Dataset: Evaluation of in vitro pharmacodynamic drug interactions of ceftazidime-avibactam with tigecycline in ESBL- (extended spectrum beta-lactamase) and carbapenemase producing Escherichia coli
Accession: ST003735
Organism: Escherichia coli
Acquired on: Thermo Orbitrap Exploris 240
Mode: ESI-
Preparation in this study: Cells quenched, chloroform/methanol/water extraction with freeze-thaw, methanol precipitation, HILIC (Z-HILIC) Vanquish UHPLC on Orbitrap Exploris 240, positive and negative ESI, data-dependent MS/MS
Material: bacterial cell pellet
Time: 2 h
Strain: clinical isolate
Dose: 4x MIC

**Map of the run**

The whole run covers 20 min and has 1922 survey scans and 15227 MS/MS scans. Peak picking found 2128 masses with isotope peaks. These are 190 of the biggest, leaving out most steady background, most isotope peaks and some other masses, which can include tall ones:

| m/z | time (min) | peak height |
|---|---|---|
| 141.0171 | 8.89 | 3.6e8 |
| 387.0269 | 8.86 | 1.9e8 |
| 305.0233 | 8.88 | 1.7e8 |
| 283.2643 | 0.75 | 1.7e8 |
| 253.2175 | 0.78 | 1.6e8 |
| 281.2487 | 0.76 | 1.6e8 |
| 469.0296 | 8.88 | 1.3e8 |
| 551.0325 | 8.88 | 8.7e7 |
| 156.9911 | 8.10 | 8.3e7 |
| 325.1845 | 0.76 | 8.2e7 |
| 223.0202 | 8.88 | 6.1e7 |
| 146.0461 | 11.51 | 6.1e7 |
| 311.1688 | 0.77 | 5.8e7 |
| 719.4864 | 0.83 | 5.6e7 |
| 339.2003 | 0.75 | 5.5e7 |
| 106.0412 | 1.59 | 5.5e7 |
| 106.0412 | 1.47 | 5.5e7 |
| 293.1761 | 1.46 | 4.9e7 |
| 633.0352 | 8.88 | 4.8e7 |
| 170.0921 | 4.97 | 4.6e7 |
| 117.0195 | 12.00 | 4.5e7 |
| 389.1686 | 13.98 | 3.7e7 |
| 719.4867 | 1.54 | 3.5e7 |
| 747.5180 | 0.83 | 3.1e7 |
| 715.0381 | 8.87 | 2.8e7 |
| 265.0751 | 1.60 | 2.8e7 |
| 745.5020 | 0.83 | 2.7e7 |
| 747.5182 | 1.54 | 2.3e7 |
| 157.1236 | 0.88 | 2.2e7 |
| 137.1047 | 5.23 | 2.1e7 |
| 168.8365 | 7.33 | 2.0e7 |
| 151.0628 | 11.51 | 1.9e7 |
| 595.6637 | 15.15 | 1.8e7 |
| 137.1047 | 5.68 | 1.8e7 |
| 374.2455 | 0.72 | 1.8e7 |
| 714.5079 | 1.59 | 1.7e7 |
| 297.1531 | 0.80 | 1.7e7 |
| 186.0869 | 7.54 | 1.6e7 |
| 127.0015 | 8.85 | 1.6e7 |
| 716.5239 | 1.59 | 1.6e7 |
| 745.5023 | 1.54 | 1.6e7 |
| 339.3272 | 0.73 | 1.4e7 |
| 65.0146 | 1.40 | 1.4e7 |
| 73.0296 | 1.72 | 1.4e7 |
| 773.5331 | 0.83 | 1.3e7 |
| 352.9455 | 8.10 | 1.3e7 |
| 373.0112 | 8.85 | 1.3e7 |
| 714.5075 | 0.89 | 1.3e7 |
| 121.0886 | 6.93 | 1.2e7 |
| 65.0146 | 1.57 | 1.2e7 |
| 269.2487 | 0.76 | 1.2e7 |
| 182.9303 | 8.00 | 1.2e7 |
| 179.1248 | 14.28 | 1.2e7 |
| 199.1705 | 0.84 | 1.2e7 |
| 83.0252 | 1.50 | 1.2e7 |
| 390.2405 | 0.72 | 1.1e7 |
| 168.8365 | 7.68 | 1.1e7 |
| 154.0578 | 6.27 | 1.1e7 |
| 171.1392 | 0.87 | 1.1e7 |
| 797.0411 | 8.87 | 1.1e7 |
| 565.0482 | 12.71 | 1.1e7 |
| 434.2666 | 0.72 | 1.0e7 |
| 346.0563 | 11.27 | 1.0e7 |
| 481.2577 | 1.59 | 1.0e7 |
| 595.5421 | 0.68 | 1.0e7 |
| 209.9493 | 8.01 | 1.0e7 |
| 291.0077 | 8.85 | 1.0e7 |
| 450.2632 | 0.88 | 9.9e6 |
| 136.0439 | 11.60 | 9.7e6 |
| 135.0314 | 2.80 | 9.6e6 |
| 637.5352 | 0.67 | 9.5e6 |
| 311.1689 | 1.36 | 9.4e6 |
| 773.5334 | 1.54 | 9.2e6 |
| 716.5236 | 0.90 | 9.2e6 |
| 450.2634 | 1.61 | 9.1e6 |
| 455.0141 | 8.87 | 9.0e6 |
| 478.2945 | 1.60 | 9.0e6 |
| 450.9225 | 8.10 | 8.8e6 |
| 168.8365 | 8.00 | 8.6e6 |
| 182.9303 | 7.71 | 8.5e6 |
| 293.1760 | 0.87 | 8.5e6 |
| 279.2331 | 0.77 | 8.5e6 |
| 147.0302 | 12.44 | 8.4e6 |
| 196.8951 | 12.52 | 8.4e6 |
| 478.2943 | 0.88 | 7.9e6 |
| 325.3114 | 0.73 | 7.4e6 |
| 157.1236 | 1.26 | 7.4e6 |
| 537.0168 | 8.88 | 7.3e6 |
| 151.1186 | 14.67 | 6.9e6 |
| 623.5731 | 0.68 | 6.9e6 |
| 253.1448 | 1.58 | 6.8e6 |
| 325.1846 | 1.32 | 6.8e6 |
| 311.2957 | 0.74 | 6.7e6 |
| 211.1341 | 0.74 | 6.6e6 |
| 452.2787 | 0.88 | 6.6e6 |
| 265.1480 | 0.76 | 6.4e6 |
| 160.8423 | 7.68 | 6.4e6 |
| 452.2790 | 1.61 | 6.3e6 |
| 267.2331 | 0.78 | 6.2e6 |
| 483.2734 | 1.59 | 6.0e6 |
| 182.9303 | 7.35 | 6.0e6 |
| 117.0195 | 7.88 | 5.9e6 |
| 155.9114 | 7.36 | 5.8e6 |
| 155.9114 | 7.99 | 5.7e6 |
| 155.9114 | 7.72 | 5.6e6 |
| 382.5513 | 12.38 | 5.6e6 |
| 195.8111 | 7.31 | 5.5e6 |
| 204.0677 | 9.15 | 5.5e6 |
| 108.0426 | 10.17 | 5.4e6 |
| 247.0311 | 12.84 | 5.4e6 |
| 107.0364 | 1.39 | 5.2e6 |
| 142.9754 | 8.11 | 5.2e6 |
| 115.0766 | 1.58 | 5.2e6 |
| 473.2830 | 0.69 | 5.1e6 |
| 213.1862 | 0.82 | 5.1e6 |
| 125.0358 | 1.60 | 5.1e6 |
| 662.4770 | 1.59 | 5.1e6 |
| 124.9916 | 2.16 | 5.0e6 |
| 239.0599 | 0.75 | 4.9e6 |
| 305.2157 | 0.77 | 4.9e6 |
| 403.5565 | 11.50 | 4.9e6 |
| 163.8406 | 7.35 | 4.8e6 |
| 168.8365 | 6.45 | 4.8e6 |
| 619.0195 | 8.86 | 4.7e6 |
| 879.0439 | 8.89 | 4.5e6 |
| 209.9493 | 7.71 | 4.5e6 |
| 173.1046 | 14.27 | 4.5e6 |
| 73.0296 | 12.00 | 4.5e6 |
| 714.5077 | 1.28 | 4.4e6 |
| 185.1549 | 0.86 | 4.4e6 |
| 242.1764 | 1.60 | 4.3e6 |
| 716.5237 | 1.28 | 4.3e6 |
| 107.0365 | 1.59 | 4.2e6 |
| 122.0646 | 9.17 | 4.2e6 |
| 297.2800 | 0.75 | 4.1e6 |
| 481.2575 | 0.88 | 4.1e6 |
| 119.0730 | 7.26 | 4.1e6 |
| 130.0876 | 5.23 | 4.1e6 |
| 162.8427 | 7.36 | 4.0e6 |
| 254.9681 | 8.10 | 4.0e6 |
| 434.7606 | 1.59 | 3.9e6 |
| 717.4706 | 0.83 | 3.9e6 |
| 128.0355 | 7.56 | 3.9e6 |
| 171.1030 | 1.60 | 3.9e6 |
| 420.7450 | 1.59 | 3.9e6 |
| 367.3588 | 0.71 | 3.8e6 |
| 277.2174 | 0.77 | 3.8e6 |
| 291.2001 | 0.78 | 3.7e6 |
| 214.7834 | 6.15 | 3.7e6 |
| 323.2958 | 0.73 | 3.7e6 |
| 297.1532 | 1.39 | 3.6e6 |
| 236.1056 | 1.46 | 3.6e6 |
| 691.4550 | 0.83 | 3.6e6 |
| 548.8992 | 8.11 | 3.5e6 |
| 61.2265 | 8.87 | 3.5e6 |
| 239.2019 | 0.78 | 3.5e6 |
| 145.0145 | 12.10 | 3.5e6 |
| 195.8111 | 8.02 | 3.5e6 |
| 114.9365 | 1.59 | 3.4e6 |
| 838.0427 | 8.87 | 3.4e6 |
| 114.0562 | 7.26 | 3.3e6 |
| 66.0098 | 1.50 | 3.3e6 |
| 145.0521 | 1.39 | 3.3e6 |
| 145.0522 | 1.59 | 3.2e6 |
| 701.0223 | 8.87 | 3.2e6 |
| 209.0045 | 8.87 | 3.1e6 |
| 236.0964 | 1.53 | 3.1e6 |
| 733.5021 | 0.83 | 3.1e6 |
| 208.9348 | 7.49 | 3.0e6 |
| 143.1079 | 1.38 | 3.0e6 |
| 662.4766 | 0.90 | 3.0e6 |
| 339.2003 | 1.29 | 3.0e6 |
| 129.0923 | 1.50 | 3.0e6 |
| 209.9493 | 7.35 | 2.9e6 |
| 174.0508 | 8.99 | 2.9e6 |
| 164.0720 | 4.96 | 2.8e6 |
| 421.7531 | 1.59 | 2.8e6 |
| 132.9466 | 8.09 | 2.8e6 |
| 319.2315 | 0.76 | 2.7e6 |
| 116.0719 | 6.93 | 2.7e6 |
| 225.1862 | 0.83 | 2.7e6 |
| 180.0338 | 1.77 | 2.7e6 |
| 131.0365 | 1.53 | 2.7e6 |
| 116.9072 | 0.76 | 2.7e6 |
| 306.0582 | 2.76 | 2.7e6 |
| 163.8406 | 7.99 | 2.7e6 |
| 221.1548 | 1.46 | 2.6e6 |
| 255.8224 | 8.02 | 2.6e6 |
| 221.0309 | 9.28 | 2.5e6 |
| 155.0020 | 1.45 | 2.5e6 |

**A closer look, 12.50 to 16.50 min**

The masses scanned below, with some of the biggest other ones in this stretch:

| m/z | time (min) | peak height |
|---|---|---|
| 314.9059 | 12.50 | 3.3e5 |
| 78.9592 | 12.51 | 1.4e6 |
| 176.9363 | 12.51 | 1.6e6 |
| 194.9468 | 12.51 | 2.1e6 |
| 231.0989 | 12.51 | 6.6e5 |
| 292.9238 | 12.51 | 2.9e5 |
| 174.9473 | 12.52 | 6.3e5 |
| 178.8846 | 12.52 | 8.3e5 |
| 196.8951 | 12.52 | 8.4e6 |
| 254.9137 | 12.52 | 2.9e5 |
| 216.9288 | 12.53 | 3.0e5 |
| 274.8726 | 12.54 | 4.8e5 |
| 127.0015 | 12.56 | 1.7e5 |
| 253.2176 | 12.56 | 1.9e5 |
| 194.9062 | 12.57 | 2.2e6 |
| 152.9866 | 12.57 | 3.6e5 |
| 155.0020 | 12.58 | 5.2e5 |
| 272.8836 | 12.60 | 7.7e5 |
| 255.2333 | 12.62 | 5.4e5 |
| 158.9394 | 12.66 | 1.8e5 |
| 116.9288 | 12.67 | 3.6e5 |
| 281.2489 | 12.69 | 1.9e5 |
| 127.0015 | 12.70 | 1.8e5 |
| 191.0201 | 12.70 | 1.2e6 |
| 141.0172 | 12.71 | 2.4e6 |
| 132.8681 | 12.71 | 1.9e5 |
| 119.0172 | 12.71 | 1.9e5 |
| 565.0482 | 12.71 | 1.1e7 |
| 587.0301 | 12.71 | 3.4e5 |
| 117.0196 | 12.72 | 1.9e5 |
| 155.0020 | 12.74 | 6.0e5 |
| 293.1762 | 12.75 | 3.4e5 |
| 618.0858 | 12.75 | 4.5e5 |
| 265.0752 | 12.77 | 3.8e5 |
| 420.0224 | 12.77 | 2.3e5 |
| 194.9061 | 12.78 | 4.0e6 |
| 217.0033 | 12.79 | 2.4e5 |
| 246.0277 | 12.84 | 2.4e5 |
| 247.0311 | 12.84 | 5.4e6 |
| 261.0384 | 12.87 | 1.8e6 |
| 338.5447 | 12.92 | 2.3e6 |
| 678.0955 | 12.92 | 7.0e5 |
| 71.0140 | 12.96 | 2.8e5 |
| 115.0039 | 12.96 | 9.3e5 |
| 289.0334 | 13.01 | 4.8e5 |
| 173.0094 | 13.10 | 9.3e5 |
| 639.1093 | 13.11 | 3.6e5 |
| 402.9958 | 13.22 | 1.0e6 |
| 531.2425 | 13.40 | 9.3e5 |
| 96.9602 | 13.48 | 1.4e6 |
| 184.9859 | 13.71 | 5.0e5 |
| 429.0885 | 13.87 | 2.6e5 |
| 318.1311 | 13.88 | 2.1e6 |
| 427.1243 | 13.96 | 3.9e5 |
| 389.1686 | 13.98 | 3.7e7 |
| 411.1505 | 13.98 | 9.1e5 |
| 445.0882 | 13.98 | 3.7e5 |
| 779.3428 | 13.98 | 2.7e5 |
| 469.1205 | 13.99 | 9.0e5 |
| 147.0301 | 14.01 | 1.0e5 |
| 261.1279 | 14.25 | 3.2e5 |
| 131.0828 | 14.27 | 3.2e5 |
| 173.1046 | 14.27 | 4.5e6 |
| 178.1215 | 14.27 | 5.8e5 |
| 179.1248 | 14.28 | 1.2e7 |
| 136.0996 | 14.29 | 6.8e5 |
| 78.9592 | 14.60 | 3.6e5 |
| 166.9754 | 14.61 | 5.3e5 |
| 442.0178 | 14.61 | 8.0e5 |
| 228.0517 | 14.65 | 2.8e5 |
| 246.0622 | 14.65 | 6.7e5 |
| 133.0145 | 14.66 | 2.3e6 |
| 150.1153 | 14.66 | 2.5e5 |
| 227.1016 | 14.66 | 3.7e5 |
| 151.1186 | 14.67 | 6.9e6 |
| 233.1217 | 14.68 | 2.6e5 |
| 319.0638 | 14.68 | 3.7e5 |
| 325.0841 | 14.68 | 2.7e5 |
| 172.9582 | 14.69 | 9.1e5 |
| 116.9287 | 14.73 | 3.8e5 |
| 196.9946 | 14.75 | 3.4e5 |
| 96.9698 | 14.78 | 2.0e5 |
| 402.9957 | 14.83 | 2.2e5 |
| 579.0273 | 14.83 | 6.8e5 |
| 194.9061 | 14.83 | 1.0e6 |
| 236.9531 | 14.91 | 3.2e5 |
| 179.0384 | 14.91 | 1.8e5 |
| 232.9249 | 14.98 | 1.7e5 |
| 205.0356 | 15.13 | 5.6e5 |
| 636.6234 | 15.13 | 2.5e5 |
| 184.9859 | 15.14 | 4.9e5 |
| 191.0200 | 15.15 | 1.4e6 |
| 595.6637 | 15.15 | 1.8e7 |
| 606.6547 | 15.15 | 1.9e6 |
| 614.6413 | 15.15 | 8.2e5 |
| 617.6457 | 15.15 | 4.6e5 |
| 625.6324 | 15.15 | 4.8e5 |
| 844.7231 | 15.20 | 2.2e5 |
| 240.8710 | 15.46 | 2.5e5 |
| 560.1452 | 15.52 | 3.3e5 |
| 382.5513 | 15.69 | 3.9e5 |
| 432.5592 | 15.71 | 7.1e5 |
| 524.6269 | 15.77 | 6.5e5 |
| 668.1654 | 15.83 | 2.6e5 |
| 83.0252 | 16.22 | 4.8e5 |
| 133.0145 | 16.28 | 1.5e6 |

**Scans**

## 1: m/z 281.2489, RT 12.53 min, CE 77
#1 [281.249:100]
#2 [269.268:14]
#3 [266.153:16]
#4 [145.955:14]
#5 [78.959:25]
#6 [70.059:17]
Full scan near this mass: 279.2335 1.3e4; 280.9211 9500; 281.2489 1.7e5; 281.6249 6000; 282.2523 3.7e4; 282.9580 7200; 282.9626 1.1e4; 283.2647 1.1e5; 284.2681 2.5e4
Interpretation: Composition C18H33O2-; not identified further.

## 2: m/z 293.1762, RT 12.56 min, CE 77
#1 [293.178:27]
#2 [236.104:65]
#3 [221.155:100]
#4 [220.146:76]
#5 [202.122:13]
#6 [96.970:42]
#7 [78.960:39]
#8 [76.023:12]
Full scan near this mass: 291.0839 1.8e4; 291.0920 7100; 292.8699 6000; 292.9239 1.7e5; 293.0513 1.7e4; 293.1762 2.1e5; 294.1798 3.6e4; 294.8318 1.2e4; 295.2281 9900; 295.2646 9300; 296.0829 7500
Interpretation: Ion C17H25O4-, likely [M-H]- of C17H26O4; structure open. This scan alone may not settle the call.
Peak formulas, by exact mass: 220.146 = C14H20O2-• | 221.155 = C14H21O2- (loss of C3H4O2) | 293.178 = C17H25O4- precursor
Ranked candidates for C17H26O4 [M-H]-: CC(C)(C)C1=CC(O)(CCC(=O)O)C=C(C(C)(C)C)C1=O (0.15) | (3,5-ditert-butyl-4-hydroxyphenyl) 3-hydroxypropanoate, CC(C)(C)c1cc(OC(=O)CCO)cc(C(C)(C)C)c1O (0.04) | ethyl 2,5-ditert-butyl-3,4-dihydroxybenzoate, CCOC(=O)c1cc(C(C)(C)C)c(O)c(O)c1C(C)(C)C (0.03) | not listed (0.78)

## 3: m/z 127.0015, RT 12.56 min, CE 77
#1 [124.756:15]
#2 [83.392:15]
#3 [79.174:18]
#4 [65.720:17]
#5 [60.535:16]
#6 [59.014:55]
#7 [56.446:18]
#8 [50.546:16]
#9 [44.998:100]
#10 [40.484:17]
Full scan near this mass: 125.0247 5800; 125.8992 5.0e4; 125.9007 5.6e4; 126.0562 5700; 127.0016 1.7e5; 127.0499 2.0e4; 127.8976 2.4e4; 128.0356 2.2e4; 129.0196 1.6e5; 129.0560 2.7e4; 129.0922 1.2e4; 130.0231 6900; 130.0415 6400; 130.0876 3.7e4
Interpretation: Probably not a sample metabolite as such: salt cluster ion, C3H4O4Na-.

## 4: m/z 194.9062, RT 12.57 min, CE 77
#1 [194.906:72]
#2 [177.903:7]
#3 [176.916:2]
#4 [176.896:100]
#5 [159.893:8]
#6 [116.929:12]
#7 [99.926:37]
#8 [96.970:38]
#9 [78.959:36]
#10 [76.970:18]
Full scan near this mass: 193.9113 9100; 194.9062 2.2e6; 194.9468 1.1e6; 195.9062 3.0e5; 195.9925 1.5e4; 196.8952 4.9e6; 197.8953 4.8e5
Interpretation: Likely inorganic or metal-containing ion.

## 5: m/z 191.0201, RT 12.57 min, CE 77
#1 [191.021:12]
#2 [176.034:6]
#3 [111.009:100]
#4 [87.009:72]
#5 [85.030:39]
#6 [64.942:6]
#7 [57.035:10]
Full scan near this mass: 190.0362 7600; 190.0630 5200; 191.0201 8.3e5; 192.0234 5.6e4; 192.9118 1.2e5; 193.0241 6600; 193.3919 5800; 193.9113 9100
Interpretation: [M-H]- of C6H8O7; best candidate, uncertain: Citric acid, O=C(O)CC(O)(CC(=O)O)C(=O)O. Class: Carboxylic acids and derivatives.
Peak formulas, by exact mass: 57.035 = C3H5O- | 85.030 = C4H5O2- | 87.009 = C3H3O3- | 111.009 = C5H3O3- (loss of CH4O4) | 191.021 = C6H7O7- precursor
Ranked candidates for C6H8O7 [M-H]-: Citric acid, O=C(O)CC(O)(CC(=O)O)C(=O)O (0.51) | not listed (0.49)

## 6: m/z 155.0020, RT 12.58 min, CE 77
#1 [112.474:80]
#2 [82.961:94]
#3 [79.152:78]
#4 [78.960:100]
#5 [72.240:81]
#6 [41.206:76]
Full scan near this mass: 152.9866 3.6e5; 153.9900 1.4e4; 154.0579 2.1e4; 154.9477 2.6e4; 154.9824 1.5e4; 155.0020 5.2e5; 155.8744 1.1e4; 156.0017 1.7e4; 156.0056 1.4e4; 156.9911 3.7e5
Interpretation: Best ion formula, uncertain: C3H7O5S-. This scan alone may not settle the call. Some main peaks are unassigned, so the spectrum may be mixed.

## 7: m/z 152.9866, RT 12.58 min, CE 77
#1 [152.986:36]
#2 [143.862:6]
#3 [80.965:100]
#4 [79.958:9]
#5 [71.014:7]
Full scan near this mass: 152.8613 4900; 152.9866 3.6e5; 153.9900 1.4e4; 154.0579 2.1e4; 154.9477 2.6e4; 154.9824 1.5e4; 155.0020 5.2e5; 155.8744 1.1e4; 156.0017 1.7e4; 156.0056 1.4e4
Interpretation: [M-H]- of C3H6O5S; best candidate, uncertain: 3-Sulfopropanoic acid, O=C(O)CCS(=O)(=O)O.
Peak formulas, by exact mass: 71.014 = C3H3O2- (loss of H2O3S) | 80.965 = HO3S- (loss of C3H4O2) | 152.986 = C3H5O5S- precursor
Ranked candidates for C3H6O5S [M-H]-: 3-Sulfopropanoic acid, O=C(O)CCS(=O)(=O)O (0.58) | 3-hydroxy-2-oxopropane-1-sulfonic acid, O=C(CO)CS(=O)(=O)O (0.05) | not listed (0.37)

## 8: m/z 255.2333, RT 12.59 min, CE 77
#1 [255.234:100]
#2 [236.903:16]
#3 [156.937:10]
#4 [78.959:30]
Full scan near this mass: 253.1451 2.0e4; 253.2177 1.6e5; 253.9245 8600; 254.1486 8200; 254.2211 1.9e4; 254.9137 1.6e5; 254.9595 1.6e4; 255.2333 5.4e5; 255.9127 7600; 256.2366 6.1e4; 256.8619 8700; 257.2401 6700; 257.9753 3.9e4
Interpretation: Best ion formula, uncertain: C16H31O2-.

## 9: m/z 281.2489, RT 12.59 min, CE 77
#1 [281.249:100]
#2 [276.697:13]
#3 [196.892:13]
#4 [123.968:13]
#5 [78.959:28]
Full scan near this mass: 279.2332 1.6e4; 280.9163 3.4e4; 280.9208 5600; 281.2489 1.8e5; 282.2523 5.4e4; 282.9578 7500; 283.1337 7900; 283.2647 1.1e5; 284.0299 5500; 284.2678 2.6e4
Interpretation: Composition C18H33O2-; not identified further.

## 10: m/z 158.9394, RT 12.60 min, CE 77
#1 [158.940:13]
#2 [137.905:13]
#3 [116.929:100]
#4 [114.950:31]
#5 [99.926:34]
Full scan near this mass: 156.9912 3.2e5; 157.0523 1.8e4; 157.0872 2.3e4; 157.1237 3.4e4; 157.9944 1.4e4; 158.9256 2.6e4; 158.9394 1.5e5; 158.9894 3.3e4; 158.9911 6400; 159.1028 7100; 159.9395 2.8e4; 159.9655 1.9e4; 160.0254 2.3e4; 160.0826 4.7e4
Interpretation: Likely metal adduct ion.

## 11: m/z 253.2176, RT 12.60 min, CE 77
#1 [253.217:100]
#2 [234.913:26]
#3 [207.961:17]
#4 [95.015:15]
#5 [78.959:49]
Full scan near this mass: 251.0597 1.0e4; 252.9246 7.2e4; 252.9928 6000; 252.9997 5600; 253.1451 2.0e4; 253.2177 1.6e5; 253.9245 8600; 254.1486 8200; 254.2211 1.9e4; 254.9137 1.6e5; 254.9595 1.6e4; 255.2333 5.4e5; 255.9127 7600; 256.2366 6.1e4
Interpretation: Best ion formula, uncertain: C16H29O2-.

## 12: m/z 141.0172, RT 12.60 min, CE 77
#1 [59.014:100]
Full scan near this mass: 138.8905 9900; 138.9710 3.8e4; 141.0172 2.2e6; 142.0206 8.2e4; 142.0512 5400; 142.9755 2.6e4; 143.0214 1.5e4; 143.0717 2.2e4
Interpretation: Best ion formula, uncertain: C4H6NaO4-. Another ion of the same compound would help confirm this.
Peak formulas, by exact mass: 59.014 = C2H3O2- (loss of C2H3NaO2)

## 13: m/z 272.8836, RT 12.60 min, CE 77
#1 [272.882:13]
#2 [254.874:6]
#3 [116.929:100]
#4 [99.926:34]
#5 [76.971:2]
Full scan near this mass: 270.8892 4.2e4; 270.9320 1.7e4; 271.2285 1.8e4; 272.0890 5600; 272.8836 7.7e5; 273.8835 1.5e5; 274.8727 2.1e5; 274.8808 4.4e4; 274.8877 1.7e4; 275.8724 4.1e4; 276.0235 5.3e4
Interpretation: Likely inorganic or metal-containing ion. This scan alone may not settle the call.

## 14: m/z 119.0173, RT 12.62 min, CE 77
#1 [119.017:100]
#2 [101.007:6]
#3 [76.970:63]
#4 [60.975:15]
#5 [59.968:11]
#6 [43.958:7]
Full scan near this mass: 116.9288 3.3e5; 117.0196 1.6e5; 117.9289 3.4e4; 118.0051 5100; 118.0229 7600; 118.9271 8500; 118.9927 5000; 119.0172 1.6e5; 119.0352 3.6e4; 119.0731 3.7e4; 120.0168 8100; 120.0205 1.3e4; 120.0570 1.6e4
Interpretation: Best ion formula, uncertain: C4H7O2S-.
Peak formulas, by exact mass: 60.975 = CHOS- (loss of C3H6O) | 76.970 = CHO2S- (loss of C3H6) | 101.007 = C4H5OS- (loss of H2O) | 119.017 = C4H7O2S- precursor

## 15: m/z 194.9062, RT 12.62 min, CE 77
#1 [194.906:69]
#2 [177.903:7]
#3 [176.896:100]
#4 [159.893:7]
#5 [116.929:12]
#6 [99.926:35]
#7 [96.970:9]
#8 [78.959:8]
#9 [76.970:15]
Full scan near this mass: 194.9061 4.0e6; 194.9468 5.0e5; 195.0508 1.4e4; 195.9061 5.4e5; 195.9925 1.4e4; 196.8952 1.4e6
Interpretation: Likely inorganic or metal-containing ion.

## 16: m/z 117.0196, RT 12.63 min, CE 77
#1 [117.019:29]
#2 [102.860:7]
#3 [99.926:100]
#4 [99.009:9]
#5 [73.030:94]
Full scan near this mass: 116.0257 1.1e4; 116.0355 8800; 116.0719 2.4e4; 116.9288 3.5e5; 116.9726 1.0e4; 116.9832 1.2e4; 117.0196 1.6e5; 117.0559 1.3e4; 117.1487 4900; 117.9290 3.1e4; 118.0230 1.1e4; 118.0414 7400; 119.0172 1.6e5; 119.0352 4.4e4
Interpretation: Composition C4H5O4-; not identified further. The spectrum may be mixed.

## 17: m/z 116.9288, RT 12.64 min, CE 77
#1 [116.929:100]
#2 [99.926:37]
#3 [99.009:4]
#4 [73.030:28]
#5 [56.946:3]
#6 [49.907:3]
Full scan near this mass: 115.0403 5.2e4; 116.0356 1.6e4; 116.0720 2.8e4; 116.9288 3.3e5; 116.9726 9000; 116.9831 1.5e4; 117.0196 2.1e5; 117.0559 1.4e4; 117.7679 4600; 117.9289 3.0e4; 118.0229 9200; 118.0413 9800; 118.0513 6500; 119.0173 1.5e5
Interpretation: Unassigned.

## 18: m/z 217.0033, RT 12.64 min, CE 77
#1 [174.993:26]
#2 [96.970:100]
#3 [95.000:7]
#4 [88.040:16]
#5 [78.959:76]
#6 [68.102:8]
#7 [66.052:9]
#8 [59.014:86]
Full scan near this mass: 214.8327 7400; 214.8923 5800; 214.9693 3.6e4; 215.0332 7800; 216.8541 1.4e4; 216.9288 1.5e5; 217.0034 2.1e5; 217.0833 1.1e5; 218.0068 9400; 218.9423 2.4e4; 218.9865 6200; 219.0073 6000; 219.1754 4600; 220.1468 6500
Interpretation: Likely inorganic or metal-containing ion. This scan alone may not settle the call. The spectrum may be mixed.

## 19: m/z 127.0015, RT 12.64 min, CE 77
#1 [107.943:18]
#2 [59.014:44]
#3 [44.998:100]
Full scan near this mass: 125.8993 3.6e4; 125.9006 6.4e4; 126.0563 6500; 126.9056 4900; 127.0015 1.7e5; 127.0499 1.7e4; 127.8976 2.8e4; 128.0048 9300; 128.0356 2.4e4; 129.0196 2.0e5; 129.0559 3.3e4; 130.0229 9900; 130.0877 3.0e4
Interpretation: Probably not a sample metabolite as such: salt cluster ion, C3H4O4Na-.

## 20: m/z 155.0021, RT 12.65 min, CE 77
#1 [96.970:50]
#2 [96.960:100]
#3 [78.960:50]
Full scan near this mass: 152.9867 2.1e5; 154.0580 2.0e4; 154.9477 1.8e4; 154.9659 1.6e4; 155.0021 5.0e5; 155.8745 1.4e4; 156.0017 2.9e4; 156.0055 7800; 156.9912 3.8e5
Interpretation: Best ion formula, uncertain: C3H7O5S-.

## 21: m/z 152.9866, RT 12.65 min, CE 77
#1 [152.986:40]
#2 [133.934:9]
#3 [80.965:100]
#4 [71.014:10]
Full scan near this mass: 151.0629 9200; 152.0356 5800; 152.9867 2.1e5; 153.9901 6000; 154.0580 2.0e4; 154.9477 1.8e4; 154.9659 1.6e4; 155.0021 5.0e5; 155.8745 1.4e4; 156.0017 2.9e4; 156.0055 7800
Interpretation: Ion C3H5O5S-, likely [M-H]- of C3H6O5S; structure open.
Peak formulas, by exact mass: 71.014 = C3H3O2- (loss of H2O3S) | 80.965 = HO3S- (loss of C3H4O2) | 152.986 = C3H5O5S- precursor
Ranked candidates for C3H6O5S [M-H]-: 3-Sulfopropanoic acid, O=C(O)CCS(=O)(=O)O (0.14) | 1,1-dihydroxyprop-2-ene-1-sulfonic acid, C=CC(O)(O)S(=O)(=O)O (0.07) | 2-hydroxy-1-oxopropane-2-sulfonic acid, CC(O)(C=O)S(=O)(=O)O (0.04) | 3-sulfolactaldehyde, O=CC(O)CS(=O)(=O)O (0.03) | not listed (0.72)

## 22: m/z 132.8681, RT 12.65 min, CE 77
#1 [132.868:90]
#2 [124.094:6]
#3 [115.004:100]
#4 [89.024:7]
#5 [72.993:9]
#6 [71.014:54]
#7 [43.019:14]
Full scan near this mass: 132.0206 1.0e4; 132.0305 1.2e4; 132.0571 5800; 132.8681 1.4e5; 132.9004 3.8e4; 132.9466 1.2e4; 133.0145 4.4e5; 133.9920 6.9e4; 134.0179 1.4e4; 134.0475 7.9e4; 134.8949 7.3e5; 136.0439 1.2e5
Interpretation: No annotation. The spectrum may be mixed.

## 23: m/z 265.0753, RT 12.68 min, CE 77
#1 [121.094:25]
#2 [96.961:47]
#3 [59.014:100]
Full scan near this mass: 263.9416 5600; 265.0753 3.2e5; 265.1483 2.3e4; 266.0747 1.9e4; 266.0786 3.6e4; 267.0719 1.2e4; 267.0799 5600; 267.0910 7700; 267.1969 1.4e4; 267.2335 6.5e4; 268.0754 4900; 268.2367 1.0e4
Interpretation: Composition C10H17O6S-; not identified further.
Peak formulas, by exact mass: 59.014 = C2H3O2- | 96.961 = HO4S-

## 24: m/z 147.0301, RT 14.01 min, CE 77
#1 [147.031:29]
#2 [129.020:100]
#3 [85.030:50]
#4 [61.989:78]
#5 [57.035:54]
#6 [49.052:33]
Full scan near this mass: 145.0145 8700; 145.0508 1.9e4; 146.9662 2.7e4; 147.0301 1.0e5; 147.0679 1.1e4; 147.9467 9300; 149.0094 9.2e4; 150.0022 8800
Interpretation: Composition C5H7O5-; not identified further.
Peak formulas, by exact mass: 57.035 = C3H5O- (loss of C2H2O4) | 85.030 = C4H5O2- (loss of CH2O3) | 129.020 = C5H5O4- (loss of H2O) | 147.031 = C5H7O5- precursor

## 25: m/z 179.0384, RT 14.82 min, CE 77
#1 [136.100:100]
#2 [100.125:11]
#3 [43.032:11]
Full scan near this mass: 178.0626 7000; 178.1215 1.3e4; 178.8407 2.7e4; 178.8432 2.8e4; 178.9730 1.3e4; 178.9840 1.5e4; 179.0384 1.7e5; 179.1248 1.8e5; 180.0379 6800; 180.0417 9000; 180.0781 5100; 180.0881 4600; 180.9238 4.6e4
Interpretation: Best ion formula, uncertain: C6H11O4S-. Another ion of the same compound would help confirm this. Some main peaks are unassigned, so the spectrum may be mixed. The spectrum may be mixed.

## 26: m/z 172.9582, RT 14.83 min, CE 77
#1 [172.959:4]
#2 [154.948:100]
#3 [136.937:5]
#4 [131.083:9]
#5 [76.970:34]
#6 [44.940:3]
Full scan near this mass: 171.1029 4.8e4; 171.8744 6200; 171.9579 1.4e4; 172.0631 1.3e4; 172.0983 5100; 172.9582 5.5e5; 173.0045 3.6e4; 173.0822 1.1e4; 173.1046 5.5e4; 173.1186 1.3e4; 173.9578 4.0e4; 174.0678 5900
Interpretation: Best ion formula, uncertain: C2H5O5S2-. This scan alone may not settle the call.
Peak formulas, by exact mass: 76.970 = CHO2S- (loss of CH4O3S) | 136.937 = C2HO3S2- (loss of 2 H2O) | 154.948 = C2H3O4S2- (loss of H2O) | 172.959 = C2H5O5S2- precursor

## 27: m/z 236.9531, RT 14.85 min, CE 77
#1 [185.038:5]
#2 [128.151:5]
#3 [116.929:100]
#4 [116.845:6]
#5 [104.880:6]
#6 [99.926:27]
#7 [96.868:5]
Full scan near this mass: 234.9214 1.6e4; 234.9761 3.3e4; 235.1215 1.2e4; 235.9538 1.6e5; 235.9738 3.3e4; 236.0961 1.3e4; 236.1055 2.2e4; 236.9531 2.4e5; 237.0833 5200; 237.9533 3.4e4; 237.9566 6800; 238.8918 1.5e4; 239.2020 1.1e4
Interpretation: Likely inorganic or metal-containing ion. This scan alone may not settle the call.

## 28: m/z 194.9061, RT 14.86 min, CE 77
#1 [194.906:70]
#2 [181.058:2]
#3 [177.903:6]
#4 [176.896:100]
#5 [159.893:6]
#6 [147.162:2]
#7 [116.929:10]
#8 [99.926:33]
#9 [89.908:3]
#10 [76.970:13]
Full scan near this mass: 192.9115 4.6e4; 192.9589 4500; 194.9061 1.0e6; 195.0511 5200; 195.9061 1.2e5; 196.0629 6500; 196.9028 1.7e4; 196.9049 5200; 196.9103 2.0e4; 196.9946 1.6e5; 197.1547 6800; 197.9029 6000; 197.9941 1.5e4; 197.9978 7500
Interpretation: Likely inorganic or metal-containing ion.

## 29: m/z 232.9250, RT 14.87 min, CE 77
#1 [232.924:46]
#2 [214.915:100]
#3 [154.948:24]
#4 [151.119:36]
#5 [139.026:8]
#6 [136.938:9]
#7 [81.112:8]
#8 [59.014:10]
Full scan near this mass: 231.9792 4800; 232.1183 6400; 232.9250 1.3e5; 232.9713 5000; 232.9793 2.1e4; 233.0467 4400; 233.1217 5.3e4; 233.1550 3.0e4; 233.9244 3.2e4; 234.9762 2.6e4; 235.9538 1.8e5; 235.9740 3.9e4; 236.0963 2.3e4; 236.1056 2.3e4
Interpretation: Likely inorganic or metal-containing ion.

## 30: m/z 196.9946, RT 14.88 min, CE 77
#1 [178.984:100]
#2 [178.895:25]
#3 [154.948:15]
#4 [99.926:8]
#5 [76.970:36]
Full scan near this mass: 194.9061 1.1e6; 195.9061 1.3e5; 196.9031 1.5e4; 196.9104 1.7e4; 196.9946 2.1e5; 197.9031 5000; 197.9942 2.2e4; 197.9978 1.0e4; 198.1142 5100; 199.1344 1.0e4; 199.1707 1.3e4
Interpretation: Likely inorganic or metal-containing ion.

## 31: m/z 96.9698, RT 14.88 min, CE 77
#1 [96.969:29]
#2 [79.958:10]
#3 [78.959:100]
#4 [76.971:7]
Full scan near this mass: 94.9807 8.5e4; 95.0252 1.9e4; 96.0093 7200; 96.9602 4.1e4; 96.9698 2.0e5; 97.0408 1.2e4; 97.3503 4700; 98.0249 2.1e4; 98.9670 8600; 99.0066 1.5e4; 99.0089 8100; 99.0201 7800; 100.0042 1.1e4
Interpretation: Best ion formula, uncertain: CH2ClO3-. This scan alone may not settle the call.
Peak formulas, by exact mass: 78.959 = CClO2- (loss of H2O) | 96.969 = CH2ClO3- precursor
Ranked candidates for CH3ClO3 [M-H]-: chloromethanetriol, OC(O)(O)Cl (0.30) | not listed (0.70)

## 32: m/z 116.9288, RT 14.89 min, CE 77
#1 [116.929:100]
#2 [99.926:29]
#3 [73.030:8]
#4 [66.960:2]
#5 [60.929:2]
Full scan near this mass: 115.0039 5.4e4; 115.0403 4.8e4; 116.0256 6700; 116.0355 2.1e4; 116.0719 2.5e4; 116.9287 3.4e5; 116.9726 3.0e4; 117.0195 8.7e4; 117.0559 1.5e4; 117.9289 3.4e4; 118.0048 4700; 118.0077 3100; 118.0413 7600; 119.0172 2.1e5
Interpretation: Likely inorganic or metal-containing ion.

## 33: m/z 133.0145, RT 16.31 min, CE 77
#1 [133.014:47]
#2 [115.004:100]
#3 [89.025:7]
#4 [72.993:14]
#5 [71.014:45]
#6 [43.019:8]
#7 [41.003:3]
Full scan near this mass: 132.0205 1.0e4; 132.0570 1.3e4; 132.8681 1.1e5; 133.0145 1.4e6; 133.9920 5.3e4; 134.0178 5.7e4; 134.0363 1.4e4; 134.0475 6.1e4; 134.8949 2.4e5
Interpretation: Putatively Malic acid (C4H6O5, [M-H]-): O=C(O)CC(O)C(=O)O.
Peak formulas, by exact mass: 41.003 = C2HO- (loss of C2H4O4) | 43.019 = C2H3O- (loss of C2H2O4) | 71.014 = C3H3O2- (loss of CH2O3) | 72.993 = C2HO3- (loss of C2H4O2) | 89.025 = C3H5O3- (loss of CO2) | 115.004 = C4H3O4- (loss of H2O) | 133.014 = C4H5O5- precursor

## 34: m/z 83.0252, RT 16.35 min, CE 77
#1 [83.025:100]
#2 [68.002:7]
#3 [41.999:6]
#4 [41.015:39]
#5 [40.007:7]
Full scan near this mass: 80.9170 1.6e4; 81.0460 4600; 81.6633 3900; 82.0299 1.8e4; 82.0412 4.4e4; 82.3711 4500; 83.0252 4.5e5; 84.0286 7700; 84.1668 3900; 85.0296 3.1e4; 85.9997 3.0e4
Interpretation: Ion C3H3N2O-, likely [M-H]- of C3H4N2O; structure open.
Peak formulas, by exact mass: 41.999 = CNO- (loss of C2H3N) | 68.002 = C2N2O-• | 83.025 = C3H3N2O- precursor
Ranked candidates for C3H4N2O [M-H]-: N-cyanoacetamide, CC(=O)NC#N (0.43) | not listed (0.57)

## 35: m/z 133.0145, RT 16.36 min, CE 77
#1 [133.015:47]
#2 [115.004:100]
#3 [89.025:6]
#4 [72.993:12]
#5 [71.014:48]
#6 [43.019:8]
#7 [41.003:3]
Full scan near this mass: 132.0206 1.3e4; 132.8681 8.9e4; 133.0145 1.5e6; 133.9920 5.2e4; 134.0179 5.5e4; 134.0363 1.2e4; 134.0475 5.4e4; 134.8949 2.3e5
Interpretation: Malic acid, C4H6O5, [M-H]-, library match (level 2). SMILES O=C(O)CC(O)C(=O)O.
Peak formulas, by exact mass: 41.003 = C2HO- (loss of C2H4O4) | 43.019 = C2H3O- (loss of C2H2O4) | 71.014 = C3H3O2- (loss of CH2O3) | 72.993 = C2HO3- (loss of C2H4O2) | 89.025 = C3H5O3- (loss of CO2) | 115.004 = C4H3O4- (loss of H2O) | 133.015 = C4H5O5- precursor

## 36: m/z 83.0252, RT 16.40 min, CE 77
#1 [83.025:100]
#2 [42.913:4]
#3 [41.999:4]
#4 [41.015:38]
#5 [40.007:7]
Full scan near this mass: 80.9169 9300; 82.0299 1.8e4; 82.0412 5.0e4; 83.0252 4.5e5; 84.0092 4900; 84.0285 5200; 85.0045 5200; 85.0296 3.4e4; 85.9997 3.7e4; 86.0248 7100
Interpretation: Ion C3H3N2O-, likely [M-H]- of C3H4N2O; structure open.
Peak formulas, by exact mass: 41.999 = CNO- (loss of C2H3N) | 83.025 = C3H3N2O- precursor
Ranked candidates for C3H4N2O [M-H]-: N-cyanoacetamide, CC(=O)NC#N (0.32) | not listed (0.68)

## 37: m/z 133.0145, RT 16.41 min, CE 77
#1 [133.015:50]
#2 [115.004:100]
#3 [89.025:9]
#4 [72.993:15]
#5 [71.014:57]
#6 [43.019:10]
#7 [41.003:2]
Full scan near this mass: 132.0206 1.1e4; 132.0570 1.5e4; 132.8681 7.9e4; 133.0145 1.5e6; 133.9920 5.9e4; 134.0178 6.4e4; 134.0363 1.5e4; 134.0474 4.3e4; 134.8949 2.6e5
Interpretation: C4H6O5, seen as [M-H]-. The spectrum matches Malic acid, O=C(O)CC(O)C(=O)O (MSI level 2).
Peak formulas, by exact mass: 41.003 = C2HO- (loss of C2H4O4) | 43.019 = C2H3O- (loss of C2H2O4) | 71.014 = C3H3O2- (loss of CH2O3) | 72.993 = C2HO3- (loss of C2H4O2) | 89.025 = C3H5O3- (loss of CO2) | 115.004 = C4H3O4- (loss of H2O) | 133.015 = C4H5O5- precursor

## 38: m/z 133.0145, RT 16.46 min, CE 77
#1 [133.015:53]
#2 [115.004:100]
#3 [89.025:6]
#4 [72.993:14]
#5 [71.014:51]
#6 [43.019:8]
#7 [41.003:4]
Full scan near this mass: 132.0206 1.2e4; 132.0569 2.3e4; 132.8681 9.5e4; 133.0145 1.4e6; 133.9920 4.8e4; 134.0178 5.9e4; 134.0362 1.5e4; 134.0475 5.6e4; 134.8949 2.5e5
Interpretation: Level 2: Malic acid | C4H6O5 | [M-H]- | O=C(O)CC(O)C(=O)O.
Peak formulas, by exact mass: 41.003 = C2HO- (loss of C2H4O4) | 43.019 = C2H3O- (loss of C2H2O4) | 71.014 = C3H3O2- (loss of CH2O3) | 72.993 = C2HO3- (loss of C2H4O2) | 89.025 = C3H5O3- (loss of CO2) | 115.004 = C4H3O4- (loss of H2O) | 133.015 = C4H5O5- precursor

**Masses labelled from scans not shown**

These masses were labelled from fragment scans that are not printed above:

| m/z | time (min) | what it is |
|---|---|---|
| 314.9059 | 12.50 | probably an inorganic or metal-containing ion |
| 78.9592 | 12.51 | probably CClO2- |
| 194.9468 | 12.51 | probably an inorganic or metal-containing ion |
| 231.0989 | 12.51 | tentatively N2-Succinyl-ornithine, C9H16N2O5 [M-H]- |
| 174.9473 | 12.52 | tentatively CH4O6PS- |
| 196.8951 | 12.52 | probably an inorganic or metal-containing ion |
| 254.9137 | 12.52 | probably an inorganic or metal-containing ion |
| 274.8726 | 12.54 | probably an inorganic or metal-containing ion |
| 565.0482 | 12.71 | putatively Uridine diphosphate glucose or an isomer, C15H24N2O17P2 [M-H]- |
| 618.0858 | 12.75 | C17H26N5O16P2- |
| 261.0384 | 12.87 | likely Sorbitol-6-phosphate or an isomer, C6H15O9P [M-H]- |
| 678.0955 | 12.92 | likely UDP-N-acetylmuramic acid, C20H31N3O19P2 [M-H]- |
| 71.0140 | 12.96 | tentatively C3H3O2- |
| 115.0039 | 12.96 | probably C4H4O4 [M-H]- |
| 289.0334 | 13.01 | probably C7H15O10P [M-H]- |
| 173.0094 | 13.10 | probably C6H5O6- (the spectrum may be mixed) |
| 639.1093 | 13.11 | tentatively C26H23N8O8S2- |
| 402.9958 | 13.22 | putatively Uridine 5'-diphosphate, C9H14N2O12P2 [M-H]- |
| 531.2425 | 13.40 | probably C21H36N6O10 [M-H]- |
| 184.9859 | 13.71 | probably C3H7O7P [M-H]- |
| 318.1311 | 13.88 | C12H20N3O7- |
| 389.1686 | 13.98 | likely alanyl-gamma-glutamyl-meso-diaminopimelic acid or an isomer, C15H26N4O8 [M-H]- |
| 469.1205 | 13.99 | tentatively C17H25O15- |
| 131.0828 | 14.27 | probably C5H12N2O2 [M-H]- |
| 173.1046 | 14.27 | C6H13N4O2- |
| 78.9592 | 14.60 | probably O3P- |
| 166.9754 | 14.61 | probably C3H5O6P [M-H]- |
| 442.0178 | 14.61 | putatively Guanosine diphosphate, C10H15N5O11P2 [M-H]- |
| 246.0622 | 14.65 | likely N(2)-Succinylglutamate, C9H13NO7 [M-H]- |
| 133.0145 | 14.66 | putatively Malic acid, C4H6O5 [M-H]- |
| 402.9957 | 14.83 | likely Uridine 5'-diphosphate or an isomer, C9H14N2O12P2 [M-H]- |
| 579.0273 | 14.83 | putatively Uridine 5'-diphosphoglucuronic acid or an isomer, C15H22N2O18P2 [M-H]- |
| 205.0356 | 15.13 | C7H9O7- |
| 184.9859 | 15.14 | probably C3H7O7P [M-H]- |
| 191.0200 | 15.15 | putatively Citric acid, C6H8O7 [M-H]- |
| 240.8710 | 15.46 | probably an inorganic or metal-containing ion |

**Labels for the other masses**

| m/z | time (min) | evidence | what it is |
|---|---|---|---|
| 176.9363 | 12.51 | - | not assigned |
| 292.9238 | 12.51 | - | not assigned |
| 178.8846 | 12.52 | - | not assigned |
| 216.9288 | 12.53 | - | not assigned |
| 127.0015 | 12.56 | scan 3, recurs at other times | probably a salt cluster ion (perhaps background, or a peak's tail) |
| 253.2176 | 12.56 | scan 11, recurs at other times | tentatively C16H29O2- (perhaps background, or a peak's tail) |
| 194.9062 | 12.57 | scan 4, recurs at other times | probably an inorganic or metal-containing ion (perhaps background, or a peak's tail) |
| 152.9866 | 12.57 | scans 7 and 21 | tentatively 3-Sulfopropanoic acid, C3H6O5S [M-H]- |
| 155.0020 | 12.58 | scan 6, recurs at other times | tentatively C3H7O5S- (the spectrum may be mixed) (perhaps background, or a peak's tail) |
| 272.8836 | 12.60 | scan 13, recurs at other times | probably an inorganic or metal-containing ion (perhaps background, or a peak's tail) |
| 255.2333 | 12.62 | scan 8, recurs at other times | tentatively C16H31O2- (perhaps background, or a peak's tail) |
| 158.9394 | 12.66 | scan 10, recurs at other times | probably a metal adduct ion (perhaps background, or a peak's tail) |
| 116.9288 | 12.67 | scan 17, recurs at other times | not assigned (perhaps background, or a peak's tail) |
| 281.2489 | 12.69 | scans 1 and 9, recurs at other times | probably C18H33O2- (perhaps background, or a peak's tail) |
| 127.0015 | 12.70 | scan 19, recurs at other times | probably a salt cluster ion (perhaps background, or a peak's tail) |
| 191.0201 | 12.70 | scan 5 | tentatively Citric acid, C6H8O7 [M-H]- |
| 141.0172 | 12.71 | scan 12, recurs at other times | tentatively C4H6NaO4- (perhaps background, or a peak's tail) |
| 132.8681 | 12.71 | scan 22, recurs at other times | not assigned (perhaps background, or a peak's tail) |
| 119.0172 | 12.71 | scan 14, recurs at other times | tentatively C4H7O2S- (perhaps background, or a peak's tail) |
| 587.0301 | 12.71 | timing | probably [M+Na-2H]- of the molecule that gives 565.0482 (putatively Uridine diphosphate glucose or an isomer) |
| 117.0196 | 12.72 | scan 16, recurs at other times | probably C4H5O4- (the spectrum may be mixed) (perhaps background, or a peak's tail) |
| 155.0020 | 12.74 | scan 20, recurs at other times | tentatively C3H7O5S- (perhaps background, or a peak's tail) |
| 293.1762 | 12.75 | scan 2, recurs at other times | probably C17H26O4 [M-H]- (perhaps background, or a peak's tail) |
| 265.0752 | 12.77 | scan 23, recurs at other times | C10H17O6S- (perhaps background, or a peak's tail) |
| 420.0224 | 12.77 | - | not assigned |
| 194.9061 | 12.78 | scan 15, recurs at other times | probably an inorganic or metal-containing ion (perhaps background, or a peak's tail) |
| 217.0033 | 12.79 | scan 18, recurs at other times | probably an inorganic or metal-containing ion (perhaps background, or a peak's tail) |
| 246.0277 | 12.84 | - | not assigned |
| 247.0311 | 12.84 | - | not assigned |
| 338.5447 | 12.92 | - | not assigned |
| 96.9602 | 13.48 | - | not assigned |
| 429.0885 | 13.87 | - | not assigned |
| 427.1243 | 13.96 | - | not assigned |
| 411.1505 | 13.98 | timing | probably [M+Na-2H]- of the molecule that gives 389.1686 (C15H26N4O8) |
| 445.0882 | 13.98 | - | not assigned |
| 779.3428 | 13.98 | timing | probably [2M-H]- of the molecule that gives 389.1686 (C15H26N4O8) |
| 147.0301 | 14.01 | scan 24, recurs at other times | C5H7O5- (perhaps background, or a peak's tail) |
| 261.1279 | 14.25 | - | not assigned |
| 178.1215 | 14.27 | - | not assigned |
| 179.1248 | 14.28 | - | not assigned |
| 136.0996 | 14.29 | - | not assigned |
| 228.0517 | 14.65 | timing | probably [M-H-H2O]- of the molecule that gives 246.0622 (likely N(2)-Succinylglutamate) |
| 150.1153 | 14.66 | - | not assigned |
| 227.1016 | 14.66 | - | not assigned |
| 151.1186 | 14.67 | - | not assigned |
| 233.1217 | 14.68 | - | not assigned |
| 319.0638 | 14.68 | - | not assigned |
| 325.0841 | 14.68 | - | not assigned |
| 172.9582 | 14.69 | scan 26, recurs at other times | tentatively C2H5O5S2- (perhaps background, or a peak's tail) |
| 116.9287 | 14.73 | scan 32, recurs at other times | probably an inorganic or metal-containing ion (perhaps background, or a peak's tail) |
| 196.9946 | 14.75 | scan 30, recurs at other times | probably an inorganic or metal-containing ion (perhaps background, or a peak's tail) |
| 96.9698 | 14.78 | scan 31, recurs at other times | tentatively CH2ClO3- (perhaps background, or a peak's tail) |
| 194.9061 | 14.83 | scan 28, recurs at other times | probably an inorganic or metal-containing ion (perhaps background, or a peak's tail) |
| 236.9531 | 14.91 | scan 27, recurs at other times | probably an inorganic or metal-containing ion (perhaps background, or a peak's tail) |
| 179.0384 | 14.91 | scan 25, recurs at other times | tentatively C6H11O4S- (the spectrum may be mixed) (perhaps background, or a peak's tail) |
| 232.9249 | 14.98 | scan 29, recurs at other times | probably an inorganic or metal-containing ion (perhaps background, or a peak's tail) |
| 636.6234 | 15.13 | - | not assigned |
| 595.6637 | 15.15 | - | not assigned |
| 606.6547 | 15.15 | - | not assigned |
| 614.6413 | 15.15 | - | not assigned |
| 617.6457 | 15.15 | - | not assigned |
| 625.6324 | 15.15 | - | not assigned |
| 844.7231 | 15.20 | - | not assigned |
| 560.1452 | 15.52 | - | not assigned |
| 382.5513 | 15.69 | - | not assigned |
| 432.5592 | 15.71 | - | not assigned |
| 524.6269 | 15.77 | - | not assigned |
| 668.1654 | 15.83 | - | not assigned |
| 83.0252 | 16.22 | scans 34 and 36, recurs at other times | probably C3H4N2O [M-H]- (perhaps background, or a peak's tail) |
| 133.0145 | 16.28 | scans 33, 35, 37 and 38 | putatively Malic acid, C4H6O5 [M-H]- |

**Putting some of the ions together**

- At 12.71 min, 2 masses probably come from one molecule, putatively Uridine diphosphate glucose or an isomer (C15H24N2O17P2): 565.0482 [M-H]- and 587.0301 [M+Na-2H]-.
- At 13.98 min, 3 masses probably come from one molecule, likely alanyl-gamma-glutamyl-meso-diaminopimelic acid or an isomer (C15H26N4O8): 389.1686 [M-H]-, 411.1505 [M+Na-2H]- and 779.3428 [2M-H]-.
- At 14.65 min, 2 masses probably come from one molecule, likely N(2)-Succinylglutamate (C9H13NO7): 246.0622 [M-H]- and 228.0517 [M-H-H2O]-.